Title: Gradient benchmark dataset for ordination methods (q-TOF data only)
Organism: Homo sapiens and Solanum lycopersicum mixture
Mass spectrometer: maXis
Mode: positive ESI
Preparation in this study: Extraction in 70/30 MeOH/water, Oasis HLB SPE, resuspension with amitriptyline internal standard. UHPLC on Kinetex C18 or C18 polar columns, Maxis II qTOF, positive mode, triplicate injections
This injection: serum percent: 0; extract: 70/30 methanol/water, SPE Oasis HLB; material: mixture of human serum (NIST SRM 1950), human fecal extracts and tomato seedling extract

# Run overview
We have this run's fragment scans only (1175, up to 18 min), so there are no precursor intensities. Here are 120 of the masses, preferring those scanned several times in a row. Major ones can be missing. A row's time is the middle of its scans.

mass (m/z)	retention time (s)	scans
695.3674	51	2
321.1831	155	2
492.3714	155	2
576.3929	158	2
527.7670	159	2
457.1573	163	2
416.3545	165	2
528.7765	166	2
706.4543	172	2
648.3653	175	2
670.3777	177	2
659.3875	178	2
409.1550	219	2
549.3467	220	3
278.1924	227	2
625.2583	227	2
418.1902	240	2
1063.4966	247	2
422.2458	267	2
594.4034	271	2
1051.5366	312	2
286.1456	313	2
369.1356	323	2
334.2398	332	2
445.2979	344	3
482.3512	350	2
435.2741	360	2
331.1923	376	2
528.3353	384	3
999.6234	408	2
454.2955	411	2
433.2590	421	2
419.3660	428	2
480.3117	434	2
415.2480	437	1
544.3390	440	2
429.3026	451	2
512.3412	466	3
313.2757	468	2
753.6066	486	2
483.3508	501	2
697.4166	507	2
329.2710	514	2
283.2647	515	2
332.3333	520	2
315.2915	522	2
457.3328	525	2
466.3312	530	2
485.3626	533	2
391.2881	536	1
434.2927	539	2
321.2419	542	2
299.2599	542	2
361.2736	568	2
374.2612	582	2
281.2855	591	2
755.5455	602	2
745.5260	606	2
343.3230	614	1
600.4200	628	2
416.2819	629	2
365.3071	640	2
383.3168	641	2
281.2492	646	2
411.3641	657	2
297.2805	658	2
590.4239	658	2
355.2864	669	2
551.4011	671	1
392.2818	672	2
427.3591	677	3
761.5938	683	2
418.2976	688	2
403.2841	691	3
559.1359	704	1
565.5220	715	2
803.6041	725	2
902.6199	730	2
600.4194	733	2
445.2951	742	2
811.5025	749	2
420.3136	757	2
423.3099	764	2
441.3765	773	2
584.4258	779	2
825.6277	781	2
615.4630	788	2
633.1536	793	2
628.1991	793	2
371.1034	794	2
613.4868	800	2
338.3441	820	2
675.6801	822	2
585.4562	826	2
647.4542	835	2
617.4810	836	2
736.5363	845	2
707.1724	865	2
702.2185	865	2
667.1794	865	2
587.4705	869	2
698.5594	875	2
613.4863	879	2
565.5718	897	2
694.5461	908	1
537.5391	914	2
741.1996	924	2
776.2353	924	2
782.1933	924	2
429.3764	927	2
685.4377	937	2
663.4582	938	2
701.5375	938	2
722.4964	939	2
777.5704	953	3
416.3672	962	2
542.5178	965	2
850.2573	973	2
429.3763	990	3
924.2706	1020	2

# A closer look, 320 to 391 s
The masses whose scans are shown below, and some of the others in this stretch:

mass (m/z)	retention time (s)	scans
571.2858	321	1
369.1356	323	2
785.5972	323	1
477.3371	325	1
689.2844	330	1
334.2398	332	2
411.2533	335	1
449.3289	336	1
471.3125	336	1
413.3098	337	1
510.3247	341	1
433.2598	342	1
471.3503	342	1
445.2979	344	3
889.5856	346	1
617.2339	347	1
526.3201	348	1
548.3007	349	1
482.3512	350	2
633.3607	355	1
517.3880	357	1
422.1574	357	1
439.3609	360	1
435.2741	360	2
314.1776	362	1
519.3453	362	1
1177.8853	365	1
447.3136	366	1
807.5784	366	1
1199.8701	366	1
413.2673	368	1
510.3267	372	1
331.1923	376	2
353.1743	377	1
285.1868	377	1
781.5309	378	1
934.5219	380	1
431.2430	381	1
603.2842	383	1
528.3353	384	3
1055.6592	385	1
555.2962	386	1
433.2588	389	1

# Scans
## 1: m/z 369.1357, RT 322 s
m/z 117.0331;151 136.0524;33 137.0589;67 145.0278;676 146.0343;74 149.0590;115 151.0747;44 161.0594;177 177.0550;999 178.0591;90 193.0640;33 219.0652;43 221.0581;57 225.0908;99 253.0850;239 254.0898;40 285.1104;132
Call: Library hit: curcumin; C21H20O6; [M+H]+; COc1cc(C=CC(=O)CC(=O)C=Cc2ccc(O)c(OC)c2)ccc1O. (Diarylheptanoids).
Fragment ions:
  253.0850: C16H13O3+ (loss of C5H8O3)
  225.0908: C15H13O2+ (loss of C6H8O4)
  219.0652: C12H11O4+ (*C(=O)CC(=O)C=Cc1ccc(O)c(OC)c1)
  193.0640: C14H9O+ (loss of C7H12O5)
  177.0550: C10H9O3+ feruloyl acylium
  161.0594: C10H9O2+
  151.0747: C9H11O2+ (*C=Cc1ccc(O)c(OC)c1)
  149.0590: C9H9O2+ (*C=Cc1ccc(O)c(OC)c1)
  145.0278: C9H5O2+
  137.0589: C8H9O2+
  117.0331: C8H5O+

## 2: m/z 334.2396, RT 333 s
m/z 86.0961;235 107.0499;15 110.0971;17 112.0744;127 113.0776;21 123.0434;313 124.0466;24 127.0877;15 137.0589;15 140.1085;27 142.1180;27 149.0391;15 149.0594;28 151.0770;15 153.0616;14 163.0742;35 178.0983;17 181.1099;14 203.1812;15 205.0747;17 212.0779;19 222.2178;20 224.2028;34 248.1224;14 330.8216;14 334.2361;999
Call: Composition C20H32NO3+; not identified further. This scan alone may not settle the call.
Fragment ions:
  334.2361: C20H32NO3+ (precursor)
  149.0594: C9H9O2+ (loss of C11H23NO)
  137.0589: C8H9O2+ (loss of C12H23NO)
  123.0434: C7H7O2+
  110.0971: C7H12N+
  107.0499: C7H7O+
  86.0961: C5H12N+

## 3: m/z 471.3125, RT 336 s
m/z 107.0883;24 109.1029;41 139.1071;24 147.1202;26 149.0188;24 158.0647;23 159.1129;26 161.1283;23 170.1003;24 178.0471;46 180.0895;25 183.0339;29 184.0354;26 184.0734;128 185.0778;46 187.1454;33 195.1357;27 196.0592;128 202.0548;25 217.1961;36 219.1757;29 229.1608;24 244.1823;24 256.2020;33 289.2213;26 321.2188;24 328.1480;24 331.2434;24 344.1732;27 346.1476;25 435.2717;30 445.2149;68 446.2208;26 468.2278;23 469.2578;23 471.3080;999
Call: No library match. Formula: undetermined.

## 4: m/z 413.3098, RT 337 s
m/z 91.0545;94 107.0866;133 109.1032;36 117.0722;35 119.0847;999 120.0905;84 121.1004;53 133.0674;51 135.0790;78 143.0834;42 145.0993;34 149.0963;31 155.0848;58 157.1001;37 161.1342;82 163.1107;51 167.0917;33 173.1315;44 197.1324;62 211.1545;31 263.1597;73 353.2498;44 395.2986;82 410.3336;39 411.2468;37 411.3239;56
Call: Best ion formula, uncertain: C27H41O3+. Another ion of the same compound would help confirm this.
Fragment ions:
  353.2498: C24H33O2+ (loss of C3H8O)
  197.1324: C15H17+
  155.0848: C12H11+
  121.1004: C9H13+
  119.0847: C9H11+
  107.0866: C8H11+
  91.0545: C7H7+

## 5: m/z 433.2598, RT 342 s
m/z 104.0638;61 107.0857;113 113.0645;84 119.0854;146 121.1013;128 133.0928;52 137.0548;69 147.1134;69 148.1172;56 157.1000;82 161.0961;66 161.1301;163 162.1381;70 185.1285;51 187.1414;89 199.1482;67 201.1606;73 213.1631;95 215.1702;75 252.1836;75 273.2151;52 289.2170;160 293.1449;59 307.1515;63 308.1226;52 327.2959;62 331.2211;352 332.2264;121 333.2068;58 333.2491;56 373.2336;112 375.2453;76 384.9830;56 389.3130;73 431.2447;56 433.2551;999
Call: Best ion formula, uncertain: C23H38NaO6+. This scan alone may not settle the call.

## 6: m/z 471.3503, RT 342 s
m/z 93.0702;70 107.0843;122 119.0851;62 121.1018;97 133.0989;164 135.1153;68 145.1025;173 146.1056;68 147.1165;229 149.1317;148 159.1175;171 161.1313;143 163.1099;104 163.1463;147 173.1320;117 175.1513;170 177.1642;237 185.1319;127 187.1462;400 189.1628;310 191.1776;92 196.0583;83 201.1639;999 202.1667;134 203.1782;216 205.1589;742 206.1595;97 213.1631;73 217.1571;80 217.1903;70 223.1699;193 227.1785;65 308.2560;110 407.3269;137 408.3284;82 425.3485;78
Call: Likely formula C30H46O4 ([M+H]+, ion C30H47O4+). Likely class: Prenol lipids. This scan alone may not settle the call.
Fragment ions:
  227.1785: C17H23+
  223.1699: C14H23O2+
  213.1631: C16H21+
  205.1589: C14H21O+
  201.1639: C15H21+
  185.1319: C14H17+
  177.1642: C13H21+
  173.1320: C13H17+
  159.1175: C12H15+
  149.1317: C11H17+
  147.1165: C11H15+
  121.1018: C9H13+
  119.0851: C9H11+
  93.0702: C7H9+

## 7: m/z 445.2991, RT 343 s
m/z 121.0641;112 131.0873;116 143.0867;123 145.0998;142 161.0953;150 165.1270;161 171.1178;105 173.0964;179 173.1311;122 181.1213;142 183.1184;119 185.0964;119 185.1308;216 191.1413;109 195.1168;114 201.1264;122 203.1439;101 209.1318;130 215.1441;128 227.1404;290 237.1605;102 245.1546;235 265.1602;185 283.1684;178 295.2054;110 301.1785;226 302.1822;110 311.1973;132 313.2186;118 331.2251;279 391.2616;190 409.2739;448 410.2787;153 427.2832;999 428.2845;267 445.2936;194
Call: Likely formula C27H40O5 ([M+H]+, ion C27H41O5+).
Ranked candidates for C27H40O5 [M+H]+:
  CC1CCC2(OC1)OC1CC3C4CCC5=CC(O)C(O)CC5(C)C4CC(=O)C3(C)C1C2C 0.10
  CC1CCC2(OC1)OC1CC3C4CCC5CC(=O)CCC5(C)C4CC(=O)C3(C)C1(O)C2C 0.05
  none of these 0.85
Fragment ions:
  445.2936: C27H41O5+ (precursor)
  427.2832: C27H39O4+ (loss of H2O)
  409.2739: C27H37O3+ (loss of 2 H2O)
  391.2616: C27H35O2+ (loss of 3 H2O)
  301.1785: C19H25O3+ (loss of C8H16O2)
  295.2054: C21H27O+ (loss of C6H14O4)
  283.1684: C19H23O2+ (loss of C8H18O3)
  245.1546: C16H21O2+
  215.1441: C15H19O+
  209.1318: C16H17+
  203.1439: C14H19O+
  195.1168: C15H15+
  185.0964: C13H13O+
  173.0964: C12H13O+
  171.1178: C13H15+
  165.1270: C11H17O+
  161.0953: C11H13O+
  143.0867: C11H11+
  121.0641: C8H9O+

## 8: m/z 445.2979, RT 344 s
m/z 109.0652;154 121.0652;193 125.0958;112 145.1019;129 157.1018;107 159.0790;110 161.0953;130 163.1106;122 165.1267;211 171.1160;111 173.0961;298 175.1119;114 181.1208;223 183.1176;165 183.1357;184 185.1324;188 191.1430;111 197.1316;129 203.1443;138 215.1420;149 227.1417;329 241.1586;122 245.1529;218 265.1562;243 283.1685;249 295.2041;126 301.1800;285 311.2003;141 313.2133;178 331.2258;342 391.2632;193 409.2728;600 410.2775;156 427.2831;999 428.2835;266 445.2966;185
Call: Likely formula C27H40O5 ([M+H]+, ion C27H41O5+).
Ranked candidates for C27H40O5 [M+H]+:
  CC1CCC2(OC1)OC1CC3C4CCC5=CC(O)C(O)CC5(C)C4CC(=O)C3(C)C1C2C 0.10
  CC1CCC2(OC1)OC1CC3C4CCC5CC(=O)CCC5(C)C4CC(=O)C3(C)C1(O)C2C 0.05
  none of these 0.85
Fragment ions:
  445.2966: C27H41O5+ (precursor)
  427.2831: C27H39O4+ (loss of H2O)
  409.2728: C27H37O3+ (loss of 2 H2O)
  391.2632: C27H35O2+ (loss of 3 H2O)
  331.2258: C21H31O3+ (loss of C6H10O2)
  311.2003: C21H27O2+ (loss of C6H14O3)
  301.1800: C19H25O3+ (loss of C8H16O2)
  283.1685: C19H23O2+ (loss of C8H18O3)
  245.1529: C16H21O2+
  241.1586: C17H21O+
  215.1420: C15H19O+
  203.1443: C14H19O+
  197.1316: C15H17+
  191.1430: C13H19O+
  185.1324: C14H17+
  183.1176: C14H15+
  175.1119: C12H15O+
  173.0961: C12H13O+
  165.1267: C11H17O+
  161.0953: C11H13O+
  157.1018: C12H13+
  145.1019: C11H13+
  125.0958: C8H13O+
  121.0652: C8H9O+
  109.0652: C7H9O+

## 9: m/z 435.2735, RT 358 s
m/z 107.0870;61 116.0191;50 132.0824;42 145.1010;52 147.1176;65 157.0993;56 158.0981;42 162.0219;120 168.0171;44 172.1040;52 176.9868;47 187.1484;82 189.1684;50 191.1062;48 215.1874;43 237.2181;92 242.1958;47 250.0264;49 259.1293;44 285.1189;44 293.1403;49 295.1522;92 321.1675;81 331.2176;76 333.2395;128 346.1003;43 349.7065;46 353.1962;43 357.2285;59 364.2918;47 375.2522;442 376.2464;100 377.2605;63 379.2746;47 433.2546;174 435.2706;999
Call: Best ion formula, uncertain: C23H40NaO6+.
Fragment ions:
  435.2706: C23H40NaO6+ (precursor)
  357.2285: C19H33O6+ (loss of C4H7Na)
  333.2395: C19H34NaO3+ (loss of C4H6O3)
  321.1675: C16H26NaO5+ (loss of C7H14O)
  295.1522: C14H24NaO5+ (loss of C9H16O)
  259.1293: C14H20NaO3+ (loss of C9H20O3)
  237.2181: C14H30NaO+ (loss of C9H10O5)
  191.1062: C12H15O2+
  187.1484: C14H19+
  147.1176: C11H15+
  145.1010: C11H13+

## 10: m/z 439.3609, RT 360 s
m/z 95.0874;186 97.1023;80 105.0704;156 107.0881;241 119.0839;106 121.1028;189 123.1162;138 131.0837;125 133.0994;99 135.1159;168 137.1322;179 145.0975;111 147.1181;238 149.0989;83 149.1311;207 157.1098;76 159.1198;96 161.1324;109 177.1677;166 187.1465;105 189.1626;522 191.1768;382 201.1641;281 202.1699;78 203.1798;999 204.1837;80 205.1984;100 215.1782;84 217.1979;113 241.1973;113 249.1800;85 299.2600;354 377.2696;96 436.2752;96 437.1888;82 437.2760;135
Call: Composition C30H47O2+; not identified further. This scan alone may not settle the call.

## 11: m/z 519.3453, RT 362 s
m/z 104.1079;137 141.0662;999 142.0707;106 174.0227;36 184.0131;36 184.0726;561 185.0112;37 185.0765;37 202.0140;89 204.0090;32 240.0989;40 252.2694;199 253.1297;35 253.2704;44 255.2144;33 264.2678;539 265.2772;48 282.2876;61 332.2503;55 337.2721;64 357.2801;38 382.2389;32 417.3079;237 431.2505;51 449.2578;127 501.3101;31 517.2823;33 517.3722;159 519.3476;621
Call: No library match. Tentative formulas, best first: C29H47N2O6+ 0.30. By mass alone: 141.0662 C6H9N2O2+, 104.1079 C5H14NO+.

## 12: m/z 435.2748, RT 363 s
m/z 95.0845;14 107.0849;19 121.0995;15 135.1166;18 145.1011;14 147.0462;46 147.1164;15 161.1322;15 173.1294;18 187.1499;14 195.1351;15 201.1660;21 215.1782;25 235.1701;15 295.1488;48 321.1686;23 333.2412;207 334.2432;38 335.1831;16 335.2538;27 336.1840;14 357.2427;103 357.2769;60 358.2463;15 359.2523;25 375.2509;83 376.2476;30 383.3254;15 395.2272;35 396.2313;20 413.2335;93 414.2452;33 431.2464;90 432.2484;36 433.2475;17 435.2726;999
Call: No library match. Formula: undetermined. Losses from the precursor: C2H4O2 to 375.2509. By mass alone: 161.1322 C12H17+, 147.1164 C11H15+, 145.1011 C11H13+, 135.1166 C10H15+, 107.0849 C8H11+.

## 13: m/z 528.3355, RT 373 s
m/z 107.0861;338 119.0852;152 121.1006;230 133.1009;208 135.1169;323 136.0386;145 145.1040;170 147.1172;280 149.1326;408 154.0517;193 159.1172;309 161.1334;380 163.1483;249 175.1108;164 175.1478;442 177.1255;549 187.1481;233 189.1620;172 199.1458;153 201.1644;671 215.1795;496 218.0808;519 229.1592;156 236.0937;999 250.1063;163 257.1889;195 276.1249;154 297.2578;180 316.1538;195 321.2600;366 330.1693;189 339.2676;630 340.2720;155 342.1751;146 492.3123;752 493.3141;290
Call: Composition C31H46NO6+; not identified further. Likely class: Steroids and steroid derivatives.
Fragment ions:
  492.3123: C31H42NO4+ (loss of 2 H2O)
  339.2676: C24H35O+ (loss of C7H11NO5)
  330.1693: C19H24NO4+ (loss of C12H22O2)
  316.1538: C18H22NO4+
  297.2578: C22H33+
  257.1889: C18H25O+
  250.1063: C13H16NO4+
  229.1592: C16H21O+
  218.0808: C12H12NO3+
  215.1795: C16H23+
  201.1644: C15H21+
  187.1481: C14H19+
  175.1478: C13H19+
  163.1483: C12H19+
  161.1334: C12H17+
  159.1172: C12H15+
  149.1326: C11H17+
  147.1172: C11H15+
  136.0386: C7H6NO2+
  135.1169: C10H15+
  133.1009: C10H13+
  121.1006: C9H13+
  119.0852: C9H11+
  107.0861: C8H11+

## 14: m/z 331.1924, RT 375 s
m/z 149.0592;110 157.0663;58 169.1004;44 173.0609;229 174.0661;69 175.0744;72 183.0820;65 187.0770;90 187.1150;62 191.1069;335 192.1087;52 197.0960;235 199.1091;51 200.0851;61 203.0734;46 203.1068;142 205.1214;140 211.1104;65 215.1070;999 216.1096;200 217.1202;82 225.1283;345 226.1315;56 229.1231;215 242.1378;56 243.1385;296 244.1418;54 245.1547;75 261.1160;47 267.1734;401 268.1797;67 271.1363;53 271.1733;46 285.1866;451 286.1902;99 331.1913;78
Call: C20H26O4, [M+H]+: carnosol or an isomer (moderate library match). C123CCCC(C)(C)C1CC(OC2=O)c1cc(C(C)C)c(O)c(O)c13. Class: Lipids and lipid-like molecules > Prenol lipids.
Fragment ions:
  331.1913: C20H27O4+ (precursor)
  285.1866: C19H25O2+ (loss of CH2O2)
  267.1734: C19H23O+ (loss of CH2O2 + H2O)
  245.1547: C16H21O2+ (loss of C4H6O2)
  243.1385: C16H19O2+ (loss of C4H8O2)
  229.1231: C15H17O2+ (loss of C5H10O2)
  225.1283: C16H17O+ (loss of C4H10O3)
  215.1070: C14H15O2+ (loss of C6H12O2)
  205.1214: C13H17O2+ (loss of C7H10O2)
  203.1068: C13H15O2+ (loss of C7H12O2)
  197.0960: C14H13O+ (loss of C6H14O3)
  191.1069: C12H15O2+ (loss of C8H12O2)
  173.0609: C11H9O2+ (loss of C9H18O2)
  169.1004: C13H13+ (loss of C7H14O4)
  149.0592: C9H9O2+ (loss of C11H18O2)

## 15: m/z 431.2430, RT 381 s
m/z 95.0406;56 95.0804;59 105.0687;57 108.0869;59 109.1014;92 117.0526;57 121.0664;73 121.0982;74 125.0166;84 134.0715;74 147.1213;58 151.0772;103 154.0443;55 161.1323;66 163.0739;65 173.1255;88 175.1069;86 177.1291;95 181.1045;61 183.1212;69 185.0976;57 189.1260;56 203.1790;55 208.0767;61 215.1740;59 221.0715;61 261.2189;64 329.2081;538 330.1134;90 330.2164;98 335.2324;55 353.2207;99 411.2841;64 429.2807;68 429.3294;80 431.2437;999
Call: Best ion formula, uncertain: C23H36NaO6+.

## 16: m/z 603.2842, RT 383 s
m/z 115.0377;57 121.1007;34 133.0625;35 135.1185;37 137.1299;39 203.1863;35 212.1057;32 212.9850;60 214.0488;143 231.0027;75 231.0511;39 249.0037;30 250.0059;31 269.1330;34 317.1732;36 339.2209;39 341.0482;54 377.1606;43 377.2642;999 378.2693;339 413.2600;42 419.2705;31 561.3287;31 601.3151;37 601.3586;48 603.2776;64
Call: Composition C27H48NaO11S+; not identified further. This scan alone may not settle the call.

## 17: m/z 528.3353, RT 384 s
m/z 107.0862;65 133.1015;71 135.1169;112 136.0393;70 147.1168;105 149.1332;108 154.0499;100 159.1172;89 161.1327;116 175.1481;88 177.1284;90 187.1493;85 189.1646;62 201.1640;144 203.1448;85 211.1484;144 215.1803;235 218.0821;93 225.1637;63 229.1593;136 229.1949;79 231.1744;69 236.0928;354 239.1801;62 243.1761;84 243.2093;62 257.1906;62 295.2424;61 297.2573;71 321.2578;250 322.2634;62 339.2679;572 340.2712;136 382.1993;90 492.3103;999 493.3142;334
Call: Likely formula C31H45NO6 ([M+H]+, ion C31H46NO6+). Likely class: Steroids and steroid derivatives.
Ranked candidates for C31H45NO6 [M+H]+:
  CC(CCC(=O)Nc1ccc(O)c(C(=O)O)c1)C1CCC2C3CCC4CC(O)CCC4(C)C3CC(O)C12C (in silico) 0.18
  CC(CCC(=O)Nc1ccc(O)c(C(=O)O)c1)C1CCC2C3C(O)CC4CC(O)CCC4(C)C3CCC12C 0.06
  none of these 0.76
Fragment ions:
  492.3103: C31H42NO4+ (loss of 2 H2O)
  339.2679: C24H35O+ (loss of C7H11NO5)
  321.2578: C24H33+
  297.2573: C22H33+
  295.2424: C22H31+
  257.1906: C18H25O+
  239.1801: C18H23+
  236.0928: C12H14NO4+
  231.1744: C16H23O+
  229.1949: C17H25+
  229.1593: C16H21O+
  225.1637: C17H21+
  218.0821: C12H12NO3+
  215.1803: C16H23+
  211.1484: C16H19+
  201.1640: C15H21+
  189.1646: C14H21+
  187.1493: C14H19+
  177.1284: C12H17O+
  175.1481: C13H19+
  161.1327: C12H17+
  159.1172: C12H15+
  154.0499: C7H8NO3+
  149.1332: C11H17+
  147.1168: C11H15+
  136.0393: C7H6NO2+
  135.1169: C10H15+
  133.1015: C10H13+
  107.0862: C8H11+

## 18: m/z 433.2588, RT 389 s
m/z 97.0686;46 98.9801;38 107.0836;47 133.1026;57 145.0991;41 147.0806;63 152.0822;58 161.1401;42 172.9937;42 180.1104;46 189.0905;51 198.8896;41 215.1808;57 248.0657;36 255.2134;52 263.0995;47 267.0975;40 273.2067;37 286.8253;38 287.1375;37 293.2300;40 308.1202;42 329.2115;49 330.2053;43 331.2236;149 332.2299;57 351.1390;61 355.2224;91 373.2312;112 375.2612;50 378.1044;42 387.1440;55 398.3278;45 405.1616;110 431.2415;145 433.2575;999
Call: Best ion formula, uncertain: C23H38NaO6+.

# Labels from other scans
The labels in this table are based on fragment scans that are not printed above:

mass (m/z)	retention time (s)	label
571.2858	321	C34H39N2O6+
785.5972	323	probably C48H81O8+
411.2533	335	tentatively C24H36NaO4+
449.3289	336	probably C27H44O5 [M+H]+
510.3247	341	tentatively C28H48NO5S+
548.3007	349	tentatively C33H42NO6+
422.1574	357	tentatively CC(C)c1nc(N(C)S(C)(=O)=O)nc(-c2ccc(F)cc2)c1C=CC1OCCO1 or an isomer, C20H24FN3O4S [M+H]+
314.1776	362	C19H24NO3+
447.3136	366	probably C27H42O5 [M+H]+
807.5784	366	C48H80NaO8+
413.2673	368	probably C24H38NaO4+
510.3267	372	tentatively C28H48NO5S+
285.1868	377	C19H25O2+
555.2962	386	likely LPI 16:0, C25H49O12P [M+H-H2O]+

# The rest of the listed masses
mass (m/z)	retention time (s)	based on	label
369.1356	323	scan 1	putatively curcumin, C21H20O6 [M+H]+
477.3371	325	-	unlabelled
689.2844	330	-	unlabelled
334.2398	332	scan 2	probably C20H32NO3+
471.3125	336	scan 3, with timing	probably [M+Na]+ of the molecule that gives 449.3289 (C27H44O5)
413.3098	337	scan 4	tentatively C27H41O3+
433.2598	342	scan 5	tentatively C23H38NaO6+
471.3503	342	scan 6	probably C30H46O4 [M+H]+
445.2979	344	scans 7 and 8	probably C27H40O5 [M+H]+
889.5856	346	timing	probably [2M+H]+ of the molecule that gives 445.2979 (C27H40O5)
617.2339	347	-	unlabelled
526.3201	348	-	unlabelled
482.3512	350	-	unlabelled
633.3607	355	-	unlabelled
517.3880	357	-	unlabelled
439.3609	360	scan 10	probably C30H47O2+
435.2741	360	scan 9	tentatively C23H40NaO6+
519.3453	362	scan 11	unlabelled
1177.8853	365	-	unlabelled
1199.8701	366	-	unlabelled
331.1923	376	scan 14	tentatively carnosol or an isomer, C20H26O4 [M+H]+
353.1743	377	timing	probably [M+Na]+ of the molecule that gives 331.1923 (tentatively carnosol or an isomer)
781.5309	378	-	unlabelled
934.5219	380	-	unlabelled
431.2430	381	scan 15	tentatively C23H36NaO6+
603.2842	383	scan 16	probably C27H48NaO11S+
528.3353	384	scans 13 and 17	probably C31H45NO6 [M+H]+
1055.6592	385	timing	probably [2M+H]+ of the molecule that gives 528.3353 (C31H45NO6)
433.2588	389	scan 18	tentatively C23H38NaO6+

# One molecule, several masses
- At 336 s, 2 masses probably come from one molecule, C27H44O5: 449.3289 [M+H]+ and 471.3125 [M+Na]+.
- At 344 s, 2 masses probably come from one molecule, C27H40O5: 445.2979 [M+H]+ and 889.5856 [2M+H]+.
- At 376 s, 2 masses probably come from one molecule, tentatively carnosol or an isomer (C20H26O4): 331.1923 [M+H]+ and 353.1743 [M+Na]+.
- At 384 s, 2 masses probably come from one molecule, C31H45NO6: 528.3353 [M+H]+ and 1055.6592 [2M+H]+.